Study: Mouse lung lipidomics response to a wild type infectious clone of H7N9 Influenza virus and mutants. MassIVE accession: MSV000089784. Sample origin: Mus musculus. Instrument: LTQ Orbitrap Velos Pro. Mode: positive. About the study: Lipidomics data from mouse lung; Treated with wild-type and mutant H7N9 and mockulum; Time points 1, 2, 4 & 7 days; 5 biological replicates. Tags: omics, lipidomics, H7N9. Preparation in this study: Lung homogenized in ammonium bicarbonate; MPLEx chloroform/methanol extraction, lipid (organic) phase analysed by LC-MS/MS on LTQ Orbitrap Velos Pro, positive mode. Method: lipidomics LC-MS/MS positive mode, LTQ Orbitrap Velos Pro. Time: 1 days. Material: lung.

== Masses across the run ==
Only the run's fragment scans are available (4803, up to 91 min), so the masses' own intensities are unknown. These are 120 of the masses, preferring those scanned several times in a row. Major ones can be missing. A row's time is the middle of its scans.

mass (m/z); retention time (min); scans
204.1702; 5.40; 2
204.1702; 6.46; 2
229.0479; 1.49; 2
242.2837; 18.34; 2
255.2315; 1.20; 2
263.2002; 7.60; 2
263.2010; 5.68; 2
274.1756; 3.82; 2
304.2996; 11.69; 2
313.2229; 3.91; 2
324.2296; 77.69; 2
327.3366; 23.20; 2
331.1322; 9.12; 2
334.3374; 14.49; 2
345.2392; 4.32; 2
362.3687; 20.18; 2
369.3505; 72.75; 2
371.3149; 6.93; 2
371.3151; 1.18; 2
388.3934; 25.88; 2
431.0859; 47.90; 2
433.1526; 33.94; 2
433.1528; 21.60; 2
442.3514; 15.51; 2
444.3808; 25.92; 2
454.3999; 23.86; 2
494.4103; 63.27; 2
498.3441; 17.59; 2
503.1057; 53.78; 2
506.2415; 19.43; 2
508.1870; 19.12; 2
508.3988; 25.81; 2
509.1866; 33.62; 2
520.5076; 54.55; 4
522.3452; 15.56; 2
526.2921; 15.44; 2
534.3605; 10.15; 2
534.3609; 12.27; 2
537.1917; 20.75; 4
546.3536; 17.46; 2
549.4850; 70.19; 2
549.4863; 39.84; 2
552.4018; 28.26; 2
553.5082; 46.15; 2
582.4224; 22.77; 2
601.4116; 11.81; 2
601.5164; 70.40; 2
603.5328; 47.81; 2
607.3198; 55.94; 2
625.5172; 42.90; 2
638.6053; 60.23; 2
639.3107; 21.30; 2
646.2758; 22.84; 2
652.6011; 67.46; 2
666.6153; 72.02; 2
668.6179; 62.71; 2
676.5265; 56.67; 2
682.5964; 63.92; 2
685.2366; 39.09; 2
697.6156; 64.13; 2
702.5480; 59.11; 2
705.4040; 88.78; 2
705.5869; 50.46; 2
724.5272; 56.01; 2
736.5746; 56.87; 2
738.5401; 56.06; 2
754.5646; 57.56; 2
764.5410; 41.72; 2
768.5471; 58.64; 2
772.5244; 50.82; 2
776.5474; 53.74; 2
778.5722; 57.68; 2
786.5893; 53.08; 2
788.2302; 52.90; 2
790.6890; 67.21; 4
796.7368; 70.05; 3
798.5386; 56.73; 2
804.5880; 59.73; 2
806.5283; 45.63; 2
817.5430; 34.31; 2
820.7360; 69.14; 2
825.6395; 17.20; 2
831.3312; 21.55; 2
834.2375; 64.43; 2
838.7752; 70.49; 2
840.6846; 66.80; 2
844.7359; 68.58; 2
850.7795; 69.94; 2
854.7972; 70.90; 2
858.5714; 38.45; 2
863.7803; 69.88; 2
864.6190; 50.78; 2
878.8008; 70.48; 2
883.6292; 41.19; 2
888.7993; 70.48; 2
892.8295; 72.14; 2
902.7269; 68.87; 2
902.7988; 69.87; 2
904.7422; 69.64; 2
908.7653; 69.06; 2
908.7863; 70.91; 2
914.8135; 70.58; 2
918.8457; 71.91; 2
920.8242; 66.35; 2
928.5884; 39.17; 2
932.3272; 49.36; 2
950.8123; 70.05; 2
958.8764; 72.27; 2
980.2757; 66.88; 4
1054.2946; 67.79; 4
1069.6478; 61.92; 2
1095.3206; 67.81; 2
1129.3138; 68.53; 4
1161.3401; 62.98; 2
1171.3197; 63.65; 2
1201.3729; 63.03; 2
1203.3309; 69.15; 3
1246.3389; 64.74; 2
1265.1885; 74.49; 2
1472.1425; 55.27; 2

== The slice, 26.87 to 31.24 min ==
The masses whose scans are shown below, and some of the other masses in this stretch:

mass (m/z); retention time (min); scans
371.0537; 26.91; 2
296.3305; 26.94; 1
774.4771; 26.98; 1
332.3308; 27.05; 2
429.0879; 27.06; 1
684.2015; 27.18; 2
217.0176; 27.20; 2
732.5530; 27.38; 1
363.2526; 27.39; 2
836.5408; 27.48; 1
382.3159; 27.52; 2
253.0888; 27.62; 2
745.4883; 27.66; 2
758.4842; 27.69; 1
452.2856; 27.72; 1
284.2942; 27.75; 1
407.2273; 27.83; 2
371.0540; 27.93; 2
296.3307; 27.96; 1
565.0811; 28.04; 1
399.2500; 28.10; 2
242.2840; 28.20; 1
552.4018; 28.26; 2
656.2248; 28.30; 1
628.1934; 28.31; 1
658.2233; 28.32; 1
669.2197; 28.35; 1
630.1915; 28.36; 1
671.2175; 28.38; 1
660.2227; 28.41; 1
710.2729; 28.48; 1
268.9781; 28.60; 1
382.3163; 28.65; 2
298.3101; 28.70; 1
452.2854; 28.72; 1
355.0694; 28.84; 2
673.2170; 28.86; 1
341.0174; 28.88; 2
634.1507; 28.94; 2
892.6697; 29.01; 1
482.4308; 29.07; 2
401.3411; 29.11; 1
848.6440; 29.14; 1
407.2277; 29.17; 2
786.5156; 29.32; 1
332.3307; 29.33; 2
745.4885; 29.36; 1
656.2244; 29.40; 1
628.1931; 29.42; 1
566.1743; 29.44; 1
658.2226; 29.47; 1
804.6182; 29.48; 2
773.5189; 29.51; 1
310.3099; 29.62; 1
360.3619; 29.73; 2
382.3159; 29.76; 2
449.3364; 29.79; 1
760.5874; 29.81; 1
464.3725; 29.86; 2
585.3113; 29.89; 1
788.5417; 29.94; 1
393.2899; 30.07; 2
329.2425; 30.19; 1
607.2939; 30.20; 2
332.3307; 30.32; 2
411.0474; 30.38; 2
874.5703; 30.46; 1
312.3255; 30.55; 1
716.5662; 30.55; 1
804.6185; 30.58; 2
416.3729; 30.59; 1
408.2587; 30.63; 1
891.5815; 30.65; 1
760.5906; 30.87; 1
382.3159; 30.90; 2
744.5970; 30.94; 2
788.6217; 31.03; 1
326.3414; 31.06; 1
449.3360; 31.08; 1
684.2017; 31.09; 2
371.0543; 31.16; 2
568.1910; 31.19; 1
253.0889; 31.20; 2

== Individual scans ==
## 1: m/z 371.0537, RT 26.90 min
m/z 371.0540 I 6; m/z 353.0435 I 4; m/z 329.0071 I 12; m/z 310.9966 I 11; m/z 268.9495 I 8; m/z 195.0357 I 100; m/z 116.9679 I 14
Likely metal adduct ion. (p = 0.78)

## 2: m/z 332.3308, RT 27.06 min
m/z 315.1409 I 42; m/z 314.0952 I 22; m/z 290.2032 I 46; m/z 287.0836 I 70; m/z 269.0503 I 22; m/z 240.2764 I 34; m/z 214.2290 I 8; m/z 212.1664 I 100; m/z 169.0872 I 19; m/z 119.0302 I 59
Ion formula C23H42N+; adduct and structure open. A better scan would help confirm this. Some main peaks are unassigned, so the spectrum may be mixed.

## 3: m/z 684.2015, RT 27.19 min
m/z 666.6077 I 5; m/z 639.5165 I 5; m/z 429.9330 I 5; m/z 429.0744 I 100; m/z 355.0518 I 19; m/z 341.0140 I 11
Likely siloxane background ion. A better scan would help confirm this. (p = 0.93)

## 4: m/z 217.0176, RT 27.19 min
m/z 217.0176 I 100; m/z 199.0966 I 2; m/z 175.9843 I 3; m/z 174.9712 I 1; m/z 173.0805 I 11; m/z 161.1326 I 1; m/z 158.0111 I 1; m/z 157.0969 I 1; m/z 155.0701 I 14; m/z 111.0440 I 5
Small ions: 111.0440 C6H7O2+. Formula: undetermined. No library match.

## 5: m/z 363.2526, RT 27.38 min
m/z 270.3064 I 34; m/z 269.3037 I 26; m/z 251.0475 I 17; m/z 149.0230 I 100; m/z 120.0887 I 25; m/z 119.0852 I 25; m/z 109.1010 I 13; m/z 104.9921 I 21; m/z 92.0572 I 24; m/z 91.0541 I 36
Small ions: 119.0852 C9H11+, 109.1010 C8H13+, 91.0541 C7H7+. Commonly read as 91.0541 (benzyl or tropylium), though other structures fit. Formula: undetermined. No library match.

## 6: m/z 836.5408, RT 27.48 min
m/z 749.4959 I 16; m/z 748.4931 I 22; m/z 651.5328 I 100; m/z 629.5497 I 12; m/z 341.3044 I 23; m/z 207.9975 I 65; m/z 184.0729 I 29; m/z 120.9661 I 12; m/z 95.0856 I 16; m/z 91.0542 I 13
Ion formula C46H79NO10P+; adduct and structure open. (p = 1.00).
Fragment ions: 91.0542 C7H7+; 95.0856 C7H11+; 184.0729 C5H15NO4P+; 341.3044 C21H41O3+; 629.5497 C41H73O4+; 748.4931 C42H71NO8P+ (loss of C4H8O2)

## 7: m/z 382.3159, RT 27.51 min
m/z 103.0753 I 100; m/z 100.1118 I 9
Small ions: 103.0753 C5H11O2+, 100.1118 C6H14N+. Formula: undetermined. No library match.

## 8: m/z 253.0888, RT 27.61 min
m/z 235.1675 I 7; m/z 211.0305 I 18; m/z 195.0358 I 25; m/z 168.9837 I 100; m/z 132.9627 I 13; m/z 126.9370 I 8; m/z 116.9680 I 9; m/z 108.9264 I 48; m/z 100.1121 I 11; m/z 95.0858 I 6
Small ions: 95.0858 C7H11+. Formula: undetermined. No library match.

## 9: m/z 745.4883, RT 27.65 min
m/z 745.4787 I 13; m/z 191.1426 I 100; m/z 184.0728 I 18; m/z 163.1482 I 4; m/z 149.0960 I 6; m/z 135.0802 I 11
Small ions: 149.0960 C10H13O+, 135.0802 C9H11O+. Formula candidates: C35H75N2O10P2+, score 0.09. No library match.

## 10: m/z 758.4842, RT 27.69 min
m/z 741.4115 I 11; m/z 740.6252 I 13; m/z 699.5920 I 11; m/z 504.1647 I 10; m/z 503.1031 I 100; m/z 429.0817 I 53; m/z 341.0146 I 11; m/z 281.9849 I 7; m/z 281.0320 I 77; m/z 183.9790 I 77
Best ion formula, uncertain: C44H64N5O6+. Another ion of the same compound would help confirm this. Some main peaks are unassigned, so the spectrum may be mixed.

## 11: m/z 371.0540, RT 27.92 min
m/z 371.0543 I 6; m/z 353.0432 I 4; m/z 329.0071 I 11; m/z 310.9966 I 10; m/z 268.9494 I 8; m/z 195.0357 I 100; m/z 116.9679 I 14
Likely metal adduct ion. (p = 0.78)

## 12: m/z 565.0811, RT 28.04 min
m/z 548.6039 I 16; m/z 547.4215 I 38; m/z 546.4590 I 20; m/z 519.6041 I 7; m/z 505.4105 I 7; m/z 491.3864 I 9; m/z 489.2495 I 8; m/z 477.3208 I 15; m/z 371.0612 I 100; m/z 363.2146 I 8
[M+H]+ of C16H26N2O16P2; a weak lead is dTDP-D-glucose, Cc1cn(C2CC(O)C(COP(=O)(O)OP(=O)(O)OC3OC(CO)C(O)C(O)C3O)O2)c(=O)[nH]c1=O or something close to it. (p = 0.58)

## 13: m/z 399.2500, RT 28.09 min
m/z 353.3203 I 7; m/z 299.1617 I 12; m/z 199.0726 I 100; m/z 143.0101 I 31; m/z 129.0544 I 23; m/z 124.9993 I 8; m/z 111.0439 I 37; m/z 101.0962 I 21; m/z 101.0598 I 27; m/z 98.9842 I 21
[M+H]+ of C18H39O7P; probably Tri(butoxyethyl)phosphate, CCCCOCCOP(=O)(OCCOCCCC)OCCOCCCC or a near isomer. (p = 0.87).
Fragment ions: 98.9842 H4O4P+; 101.0598 C5H9O2+; 101.0962 C6H13O+; 111.0439 C6H7O2+; 124.9993 C2H6O4P+; 129.0544 C6H9O3+; 143.0101 C2H8O5P+; 199.0726 C6H16O5P+; 299.1617 C12H28O6P+ (loss of C6H12O)
Ranked candidates for C18H39O7P [M+H]+: Tri(butoxyethyl)phosphate, CCCCOCCOP(=O)(OCCOCCCC)OCCOCCCC: 0.44; other: 0.56

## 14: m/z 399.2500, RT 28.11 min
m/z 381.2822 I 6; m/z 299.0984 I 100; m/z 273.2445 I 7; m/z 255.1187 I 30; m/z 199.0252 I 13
Ion formula C18H40O7P+; adduct and structure open. A better scan would help confirm this. Some main peaks are unassigned, so the spectrum may be mixed.

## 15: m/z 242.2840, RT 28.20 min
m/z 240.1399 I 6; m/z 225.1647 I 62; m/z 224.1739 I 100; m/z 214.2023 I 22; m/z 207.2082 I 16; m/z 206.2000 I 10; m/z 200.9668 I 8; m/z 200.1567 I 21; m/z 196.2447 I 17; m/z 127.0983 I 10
Best ion formula, uncertain: C16H36N+. Some main peaks are unassigned, so the spectrum may be mixed.

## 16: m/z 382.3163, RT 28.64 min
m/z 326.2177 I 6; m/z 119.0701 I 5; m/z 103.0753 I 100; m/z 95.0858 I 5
Small ions: 119.0701 C5H11O3+, 103.0753 C5H11O2+. Formula: undetermined. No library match.

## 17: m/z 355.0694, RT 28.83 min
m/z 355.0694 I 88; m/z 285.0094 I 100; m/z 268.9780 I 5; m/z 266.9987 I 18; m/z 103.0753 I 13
Likely siloxane background ion. (p = 0.95)

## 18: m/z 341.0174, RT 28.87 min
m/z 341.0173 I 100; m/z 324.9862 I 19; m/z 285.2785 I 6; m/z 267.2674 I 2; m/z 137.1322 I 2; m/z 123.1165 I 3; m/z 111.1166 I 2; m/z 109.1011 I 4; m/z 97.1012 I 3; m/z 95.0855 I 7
Small ions: 137.1322 C10H17+, 123.1165 C9H15+, 111.1166 C8H15+, 109.1011 C8H13+, 97.1012 C7H13+, 95.0855 C7H11+. Formula: undetermined. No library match.

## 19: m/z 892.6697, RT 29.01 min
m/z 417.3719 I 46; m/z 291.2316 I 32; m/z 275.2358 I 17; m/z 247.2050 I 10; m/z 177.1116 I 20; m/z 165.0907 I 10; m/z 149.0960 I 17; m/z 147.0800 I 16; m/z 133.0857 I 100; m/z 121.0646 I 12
Ion C48H94NO13+, likely [M+NH4]+ of C48H90O13; structure open. (p = 0.72). Class: Phenol ethers.
Fragment ions: 121.0646 C8H9O+; 147.0800 C10H11O+; 149.0960 C10H13O+; 165.0907 C10H13O2+; 247.2050 C17H27O+; 275.2358 C19H31O+; 291.2316 C19H31O2+; 417.3719 C28H49O2+
Ranked candidates for C48H90O13 [M+NH4]+: CCCCCCCCCCOCCOCCOCCOCCOCCOCCOCCOCCOCCOCCOCCOCCOc1ccc(CCCCCCCC)cc1: 0.23; other: 0.77

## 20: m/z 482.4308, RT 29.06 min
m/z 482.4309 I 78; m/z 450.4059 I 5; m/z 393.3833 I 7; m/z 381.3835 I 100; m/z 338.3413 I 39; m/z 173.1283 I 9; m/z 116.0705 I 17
Best ion formula, uncertain: C28H56N3O3+. (p = 0.60).
Fragment ions: 116.0705 C5H10NO2+; 173.1283 C8H17N2O2+; 338.3413 C22H44NO+ (loss of C6H12N2O2); 381.3835 C24H49N2O+ (loss of C4H7NO2); 393.3833 C25H49N2O+ (loss of C3H7NO2); 450.4059 C27H52N3O2+ (loss of CH4O); 482.4309 C28H56N3O3+ precursor

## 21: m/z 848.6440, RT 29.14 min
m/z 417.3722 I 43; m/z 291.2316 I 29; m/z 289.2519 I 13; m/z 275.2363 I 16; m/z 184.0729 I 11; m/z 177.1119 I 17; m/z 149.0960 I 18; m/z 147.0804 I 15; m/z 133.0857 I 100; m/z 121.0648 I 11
[M+NH4]+ of C46H86O12; a weak lead is CCCCCCCCCCCCCCCCCCc1ccc(OCCOCCOCCOCCOCCOCCOCCOCCOCCOCCOCCO)cc1 or something close to it. (p = 0.50).
Fragment ions: 121.0648 C8H9O+; 147.0804 C10H11O+; 149.0960 C10H13O+; 275.2363 C19H31O+; 289.2519 C20H33O+; 291.2316 C19H31O2+; 417.3722 C28H49O2+
Ranked candidates for C46H86O12 [M+NH4]+: CCCCCCCCCCCCCCCCCCc1ccc(OCCOCCOCCOCCOCCOCCOCCOCCOCCOCCOCCO)cc1: 0.39; CCCCCCCCCCOCCOCCOCCOCCOCCOCCOCCOCCOCCOCCOCCOc1ccc(CCCCCCCC)cc1: 0.04; other: 0.57

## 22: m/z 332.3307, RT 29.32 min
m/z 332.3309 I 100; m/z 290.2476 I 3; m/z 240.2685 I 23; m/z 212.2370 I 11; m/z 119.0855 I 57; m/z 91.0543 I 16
Best ion formula, uncertain: C23H42N+. (p = 0.79).
Fragment ions: 91.0543 C7H7+; 119.0855 C9H11+; 212.2370 C14H30N+ (loss of C9H12); 240.2685 C16H34N+ (loss of C7H8); 332.3309 C23H42N+ precursor
Ranked candidates for C23H42N [M]+: dodecyl-[(4-ethylphenyl)methyl]-dimethylazanium, CCCCCCCCCCCC[N+](C)(C)Cc1ccc(CC)cc1: 0.27; Benzyl-dimethyl-tetradecylammonium, CCCCCCCCCCCCCC[N+](C)(C)Cc1ccccc1: 0.08; dodecyl-dimethyl-(1-phenylpropan-2-yl)azanium, CCCCCCCCCCCC[N+](C)(C)C(C)Cc1ccccc1: 0.06; other: 0.59

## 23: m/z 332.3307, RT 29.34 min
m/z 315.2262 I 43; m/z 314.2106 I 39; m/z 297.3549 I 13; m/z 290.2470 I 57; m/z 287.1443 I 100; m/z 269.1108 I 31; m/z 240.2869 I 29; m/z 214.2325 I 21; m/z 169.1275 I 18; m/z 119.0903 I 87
Best ion formula, uncertain: C23H42N+. A better scan would help confirm this.

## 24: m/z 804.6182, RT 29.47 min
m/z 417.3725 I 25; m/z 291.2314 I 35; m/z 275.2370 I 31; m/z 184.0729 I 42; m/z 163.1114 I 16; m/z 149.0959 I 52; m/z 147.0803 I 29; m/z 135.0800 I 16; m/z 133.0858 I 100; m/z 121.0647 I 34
Small ions: 149.0959 C10H13O+, 133.0858 C6H13O3+, 121.0647 C8H9O+. Commonly read as 133.0858 (polyethylene glycol unit), though other structures fit. Formula: undetermined. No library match.

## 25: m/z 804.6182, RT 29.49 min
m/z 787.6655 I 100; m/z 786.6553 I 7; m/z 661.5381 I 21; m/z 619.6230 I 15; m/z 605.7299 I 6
Ion formula C44H86NO11+; adduct and structure open. A better scan would help confirm this. Some main peaks are unassigned, so the spectrum may be mixed.

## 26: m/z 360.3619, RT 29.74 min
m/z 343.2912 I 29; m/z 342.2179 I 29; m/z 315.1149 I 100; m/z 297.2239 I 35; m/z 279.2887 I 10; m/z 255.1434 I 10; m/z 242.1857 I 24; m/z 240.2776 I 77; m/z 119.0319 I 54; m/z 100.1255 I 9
Ion formula C25H46N+; adduct and structure open. A better scan would help confirm this.

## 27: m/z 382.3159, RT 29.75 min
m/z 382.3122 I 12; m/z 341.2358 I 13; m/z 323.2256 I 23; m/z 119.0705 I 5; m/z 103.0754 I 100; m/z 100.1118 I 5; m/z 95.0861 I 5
Small ions: 103.0754 C5H11O2+, 100.1118 C6H14N+. Formula: undetermined. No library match.

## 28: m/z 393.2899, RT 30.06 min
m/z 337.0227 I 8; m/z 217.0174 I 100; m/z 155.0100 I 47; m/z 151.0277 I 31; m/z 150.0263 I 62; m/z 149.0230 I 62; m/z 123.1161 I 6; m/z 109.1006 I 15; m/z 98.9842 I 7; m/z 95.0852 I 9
Small ions: 123.1161 C9H15+, 109.1006 C8H13+, 95.0852 C7H11+. Formula: undetermined. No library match.

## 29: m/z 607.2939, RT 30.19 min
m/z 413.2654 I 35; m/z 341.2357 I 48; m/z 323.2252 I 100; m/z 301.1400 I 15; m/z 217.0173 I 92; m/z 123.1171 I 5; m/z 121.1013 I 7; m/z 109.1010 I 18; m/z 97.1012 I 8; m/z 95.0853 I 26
Small ions: 121.1013 C9H13+, 109.1010 C8H13+, 97.1012 C7H13+, 95.0853 C7H11+. Formula: undetermined. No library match.

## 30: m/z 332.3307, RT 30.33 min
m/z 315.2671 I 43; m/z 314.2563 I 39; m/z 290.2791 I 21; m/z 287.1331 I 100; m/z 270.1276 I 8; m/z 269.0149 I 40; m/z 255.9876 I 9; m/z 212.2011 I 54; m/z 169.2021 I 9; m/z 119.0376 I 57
Best ion formula, uncertain: C23H42N+. A better scan would help confirm this. Some main peaks are unassigned, so the spectrum may be mixed.

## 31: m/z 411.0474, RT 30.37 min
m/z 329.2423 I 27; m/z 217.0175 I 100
Likely inorganic or metal-containing ion. A better scan would help confirm this. (p = 0.78)

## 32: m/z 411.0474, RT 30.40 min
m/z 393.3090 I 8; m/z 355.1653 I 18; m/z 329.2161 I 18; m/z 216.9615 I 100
Likely inorganic or metal-containing ion. (p = 0.80)

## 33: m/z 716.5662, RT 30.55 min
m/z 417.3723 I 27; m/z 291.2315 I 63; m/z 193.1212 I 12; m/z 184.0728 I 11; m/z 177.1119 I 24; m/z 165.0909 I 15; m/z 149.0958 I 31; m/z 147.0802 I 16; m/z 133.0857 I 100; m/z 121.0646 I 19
[M+NH4]+ of C40H74O9; a weak lead is CCCCCCCCCCCCCCCCCCc1ccc(OCCOCCOCCOCCOCCOCCOCCOCCO)cc1 or something close to it. (p = 0.52). Class: Phenol ethers.
Fragment ions: 121.0646 C8H9O+; 147.0802 C10H11O+; 149.0958 C10H13O+; 165.0909 C10H13O2+; 193.1212 C12H17O2+; 291.2315 C19H31O2+
Ranked candidates for C40H74O9 [M+NH4]+: CCCCCCCCCCCCCCCCCCc1ccc(OCCOCCOCCOCCOCCOCCOCCOCCO)cc1: 0.17; CCCCCCCCCOCCOCCOCCOCCOCCOCCOCCOCCOc1ccc(CCCCCCCCC)cc1 (in silico): 0.05; other: 0.78

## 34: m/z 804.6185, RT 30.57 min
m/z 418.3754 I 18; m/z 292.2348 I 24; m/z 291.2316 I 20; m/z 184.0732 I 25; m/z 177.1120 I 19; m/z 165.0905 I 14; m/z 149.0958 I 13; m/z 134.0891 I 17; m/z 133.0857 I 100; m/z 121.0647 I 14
[M+NH4]+ of C44H82O11; a weak lead is CCCCCCCCCCCCCCCCCCc1ccc(OCCOCCOCCOCCOCCOCCOCCOCCOCCOCCO)cc1 or something close to it. (p = 0.52).
Fragment ions: 121.0647 C8H9O+; 149.0958 C10H13O+; 165.0905 C10H13O2+; 291.2316 C19H31O2+
Ranked candidates for C44H82O11 [M+NH4]+: CCCCCCCCCCCCCCCCCCc1ccc(OCCOCCOCCOCCOCCOCCOCCOCCOCCOCCO)cc1: 0.29; CCCCCCCCCOCCOCCOCCOCCOCCOCCOCCOCCOCCOCCOc1ccc(CCCCCCCCC)cc1 (in silico): 0.04; other: 0.67

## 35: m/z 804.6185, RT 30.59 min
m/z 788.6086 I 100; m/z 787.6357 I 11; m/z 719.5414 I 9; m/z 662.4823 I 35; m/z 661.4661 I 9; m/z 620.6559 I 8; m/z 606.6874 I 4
Ion formula C44H86NO11+; adduct and structure open. A better scan would help confirm this.

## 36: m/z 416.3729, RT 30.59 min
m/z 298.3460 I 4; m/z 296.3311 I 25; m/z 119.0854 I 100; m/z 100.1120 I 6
Formula candidates: C24H50NO4+, score 0.88. If C24H50NO4+: fragments: 298.3460 C20H44N+, 296.3311 C20H42N+, 119.0854 C9H11+, 100.1120 C6H14N+. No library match.

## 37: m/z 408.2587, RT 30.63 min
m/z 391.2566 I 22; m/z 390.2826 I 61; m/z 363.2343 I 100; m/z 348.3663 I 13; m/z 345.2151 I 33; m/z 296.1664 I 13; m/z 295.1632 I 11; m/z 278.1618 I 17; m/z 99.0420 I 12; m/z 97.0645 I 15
Formula: undetermined. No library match.

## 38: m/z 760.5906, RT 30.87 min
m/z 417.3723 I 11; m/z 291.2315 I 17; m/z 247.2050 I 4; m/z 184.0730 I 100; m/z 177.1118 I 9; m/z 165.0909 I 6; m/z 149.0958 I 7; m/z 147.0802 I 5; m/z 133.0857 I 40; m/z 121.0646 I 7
Small ions: 149.0958 C10H13O+, 133.0857 C6H13O3+, 121.0646 C8H9O+. Commonly read as 133.0857 (polyethylene glycol unit), though other structures fit. Formula: undetermined. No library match.

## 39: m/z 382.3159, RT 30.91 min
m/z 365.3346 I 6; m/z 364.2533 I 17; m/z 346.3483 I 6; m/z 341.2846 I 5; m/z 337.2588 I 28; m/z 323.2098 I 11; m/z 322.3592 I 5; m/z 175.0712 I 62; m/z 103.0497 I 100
Precursor loses C2H7N to 337.2588. Small ions: 103.0497 C3H7N2O2+. Formula: undetermined. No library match.

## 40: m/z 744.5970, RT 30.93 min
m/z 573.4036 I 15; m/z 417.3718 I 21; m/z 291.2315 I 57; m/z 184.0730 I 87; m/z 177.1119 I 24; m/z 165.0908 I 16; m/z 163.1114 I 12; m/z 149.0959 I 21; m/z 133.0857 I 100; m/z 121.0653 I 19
Small ions: 149.0959 C10H13O+, 133.0857 C6H13O3+, 121.0653 C8H9O+. Commonly read as 133.0857 (polyethylene glycol unit), though other structures fit. Formula: undetermined. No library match.

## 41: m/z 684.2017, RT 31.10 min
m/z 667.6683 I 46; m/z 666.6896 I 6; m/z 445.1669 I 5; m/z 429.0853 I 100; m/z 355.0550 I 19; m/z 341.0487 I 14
Likely siloxane background ion. A better scan would help confirm this. (p = 0.93)

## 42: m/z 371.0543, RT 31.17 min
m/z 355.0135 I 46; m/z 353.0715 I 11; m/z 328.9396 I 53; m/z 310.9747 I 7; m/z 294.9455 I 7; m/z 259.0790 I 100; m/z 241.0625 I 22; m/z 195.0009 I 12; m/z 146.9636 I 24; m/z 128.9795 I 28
Likely metal adduct ion. A better scan would help confirm this. (p = 0.70)

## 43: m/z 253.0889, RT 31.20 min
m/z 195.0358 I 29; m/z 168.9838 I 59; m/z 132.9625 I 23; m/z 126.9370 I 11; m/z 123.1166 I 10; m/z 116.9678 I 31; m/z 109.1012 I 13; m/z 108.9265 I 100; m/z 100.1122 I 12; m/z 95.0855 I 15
Small ions: 123.1166 C9H15+, 109.1012 C8H13+, 95.0855 C7H11+. Formula: undetermined. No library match.

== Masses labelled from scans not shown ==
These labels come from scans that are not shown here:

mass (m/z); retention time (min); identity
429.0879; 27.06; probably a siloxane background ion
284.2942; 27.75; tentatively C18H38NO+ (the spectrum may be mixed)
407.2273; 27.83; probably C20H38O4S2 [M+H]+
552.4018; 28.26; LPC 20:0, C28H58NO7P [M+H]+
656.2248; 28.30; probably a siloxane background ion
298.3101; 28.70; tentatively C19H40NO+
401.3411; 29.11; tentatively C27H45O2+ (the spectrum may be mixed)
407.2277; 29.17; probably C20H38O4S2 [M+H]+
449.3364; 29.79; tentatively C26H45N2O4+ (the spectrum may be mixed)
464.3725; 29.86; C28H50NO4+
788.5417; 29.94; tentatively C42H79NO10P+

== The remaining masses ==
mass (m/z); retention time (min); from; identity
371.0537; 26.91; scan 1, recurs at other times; probably a metal adduct ion (perhaps background, or a peak's tail)
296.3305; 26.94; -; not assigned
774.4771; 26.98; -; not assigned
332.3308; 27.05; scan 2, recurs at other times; probably C23H42N+ (the spectrum may be mixed) (perhaps background, or a peak's tail)
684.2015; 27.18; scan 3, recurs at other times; probably a siloxane background ion (perhaps background, or a peak's tail)
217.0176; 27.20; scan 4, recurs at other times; not assigned (perhaps background, or a peak's tail)
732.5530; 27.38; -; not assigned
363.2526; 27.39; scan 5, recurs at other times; not assigned (perhaps background, or a peak's tail)
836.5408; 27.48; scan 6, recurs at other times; C46H79NO10P+ (perhaps background, or a peak's tail)
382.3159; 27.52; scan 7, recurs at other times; not assigned (perhaps background, or a peak's tail)
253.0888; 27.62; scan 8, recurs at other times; not assigned (perhaps background, or a peak's tail)
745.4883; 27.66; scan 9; not assigned
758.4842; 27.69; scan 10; tentatively C44H64N5O6+ (the spectrum may be mixed)
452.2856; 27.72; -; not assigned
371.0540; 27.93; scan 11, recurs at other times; probably a metal adduct ion (perhaps background, or a peak's tail)
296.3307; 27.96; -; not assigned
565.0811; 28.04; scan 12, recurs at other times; tentatively dTDP-D-glucose or an isomer, C16H26N2O16P2 [M+H]+ (perhaps background, or a peak's tail)
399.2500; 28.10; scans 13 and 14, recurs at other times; likely Tri(butoxyethyl)phosphate or an isomer, C18H39O7P [M+H]+, usually a lab contaminant (perhaps background, or a peak's tail)
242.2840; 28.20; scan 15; tentatively C16H36N+ (the spectrum may be mixed)
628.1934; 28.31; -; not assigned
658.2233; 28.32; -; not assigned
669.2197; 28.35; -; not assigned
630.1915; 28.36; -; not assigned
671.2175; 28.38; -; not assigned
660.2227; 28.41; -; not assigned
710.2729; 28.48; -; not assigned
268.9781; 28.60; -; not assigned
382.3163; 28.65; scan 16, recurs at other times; not assigned (perhaps background, or a peak's tail)
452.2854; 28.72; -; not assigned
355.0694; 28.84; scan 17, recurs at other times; probably a siloxane background ion (perhaps background, or a peak's tail)
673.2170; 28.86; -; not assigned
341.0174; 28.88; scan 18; not assigned
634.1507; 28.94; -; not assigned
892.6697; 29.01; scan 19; probably C48H90O13 [M+NH4]+
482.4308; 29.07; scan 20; tentatively C28H56N3O3+
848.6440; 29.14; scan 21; tentatively CCCCCCCCCCCCCCCCCCc1ccc(OCCOCCOCCOCCOCCOCCOCCOCCOCCOCCOCCO)cc1 or an isomer, C46H86O12 [M+NH4]+, usually a lab contaminant
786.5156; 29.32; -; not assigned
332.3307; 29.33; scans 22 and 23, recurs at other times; tentatively C23H42N+ (perhaps background, or a peak's tail)
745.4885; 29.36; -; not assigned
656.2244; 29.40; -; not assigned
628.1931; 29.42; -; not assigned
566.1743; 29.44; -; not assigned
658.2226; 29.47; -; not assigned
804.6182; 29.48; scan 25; probably C44H86NO11+ (the spectrum may be mixed)
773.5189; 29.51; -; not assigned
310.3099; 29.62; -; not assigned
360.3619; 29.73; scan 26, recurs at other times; probably C25H46N+ (perhaps background, or a peak's tail)
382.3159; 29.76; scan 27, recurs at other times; not assigned (perhaps background, or a peak's tail)
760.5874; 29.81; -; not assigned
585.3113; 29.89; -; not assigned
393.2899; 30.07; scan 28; not assigned
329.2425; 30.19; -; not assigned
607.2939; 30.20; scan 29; not assigned
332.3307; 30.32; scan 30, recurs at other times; tentatively C23H42N+ (the spectrum may be mixed) (perhaps background, or a peak's tail)
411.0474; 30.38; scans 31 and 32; probably an inorganic or metal-containing ion
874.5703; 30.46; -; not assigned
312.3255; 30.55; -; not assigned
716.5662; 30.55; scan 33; tentatively CCCCCCCCCCCCCCCCCCc1ccc(OCCOCCOCCOCCOCCOCCOCCOCCO)cc1 or an isomer, C40H74O9 [M+NH4]+, usually a lab contaminant
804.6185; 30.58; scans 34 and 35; tentatively CCCCCCCCCCCCCCCCCCc1ccc(OCCOCCOCCOCCOCCOCCOCCOCCOCCOCCO)cc1 or an isomer, C44H82O11 [M+NH4]+, usually a lab contaminant
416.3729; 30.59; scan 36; not assigned
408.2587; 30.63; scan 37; not assigned
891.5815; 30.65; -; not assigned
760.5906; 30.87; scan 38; not assigned
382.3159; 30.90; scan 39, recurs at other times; not assigned (perhaps background, or a peak's tail)
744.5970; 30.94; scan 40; not assigned
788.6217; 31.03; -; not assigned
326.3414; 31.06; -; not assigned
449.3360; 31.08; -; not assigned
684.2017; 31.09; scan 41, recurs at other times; probably a siloxane background ion (perhaps background, or a peak's tail)
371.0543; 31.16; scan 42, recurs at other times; probably a metal adduct ion (perhaps background, or a peak's tail)
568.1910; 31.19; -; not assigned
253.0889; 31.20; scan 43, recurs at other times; not assigned (perhaps background, or a peak's tail)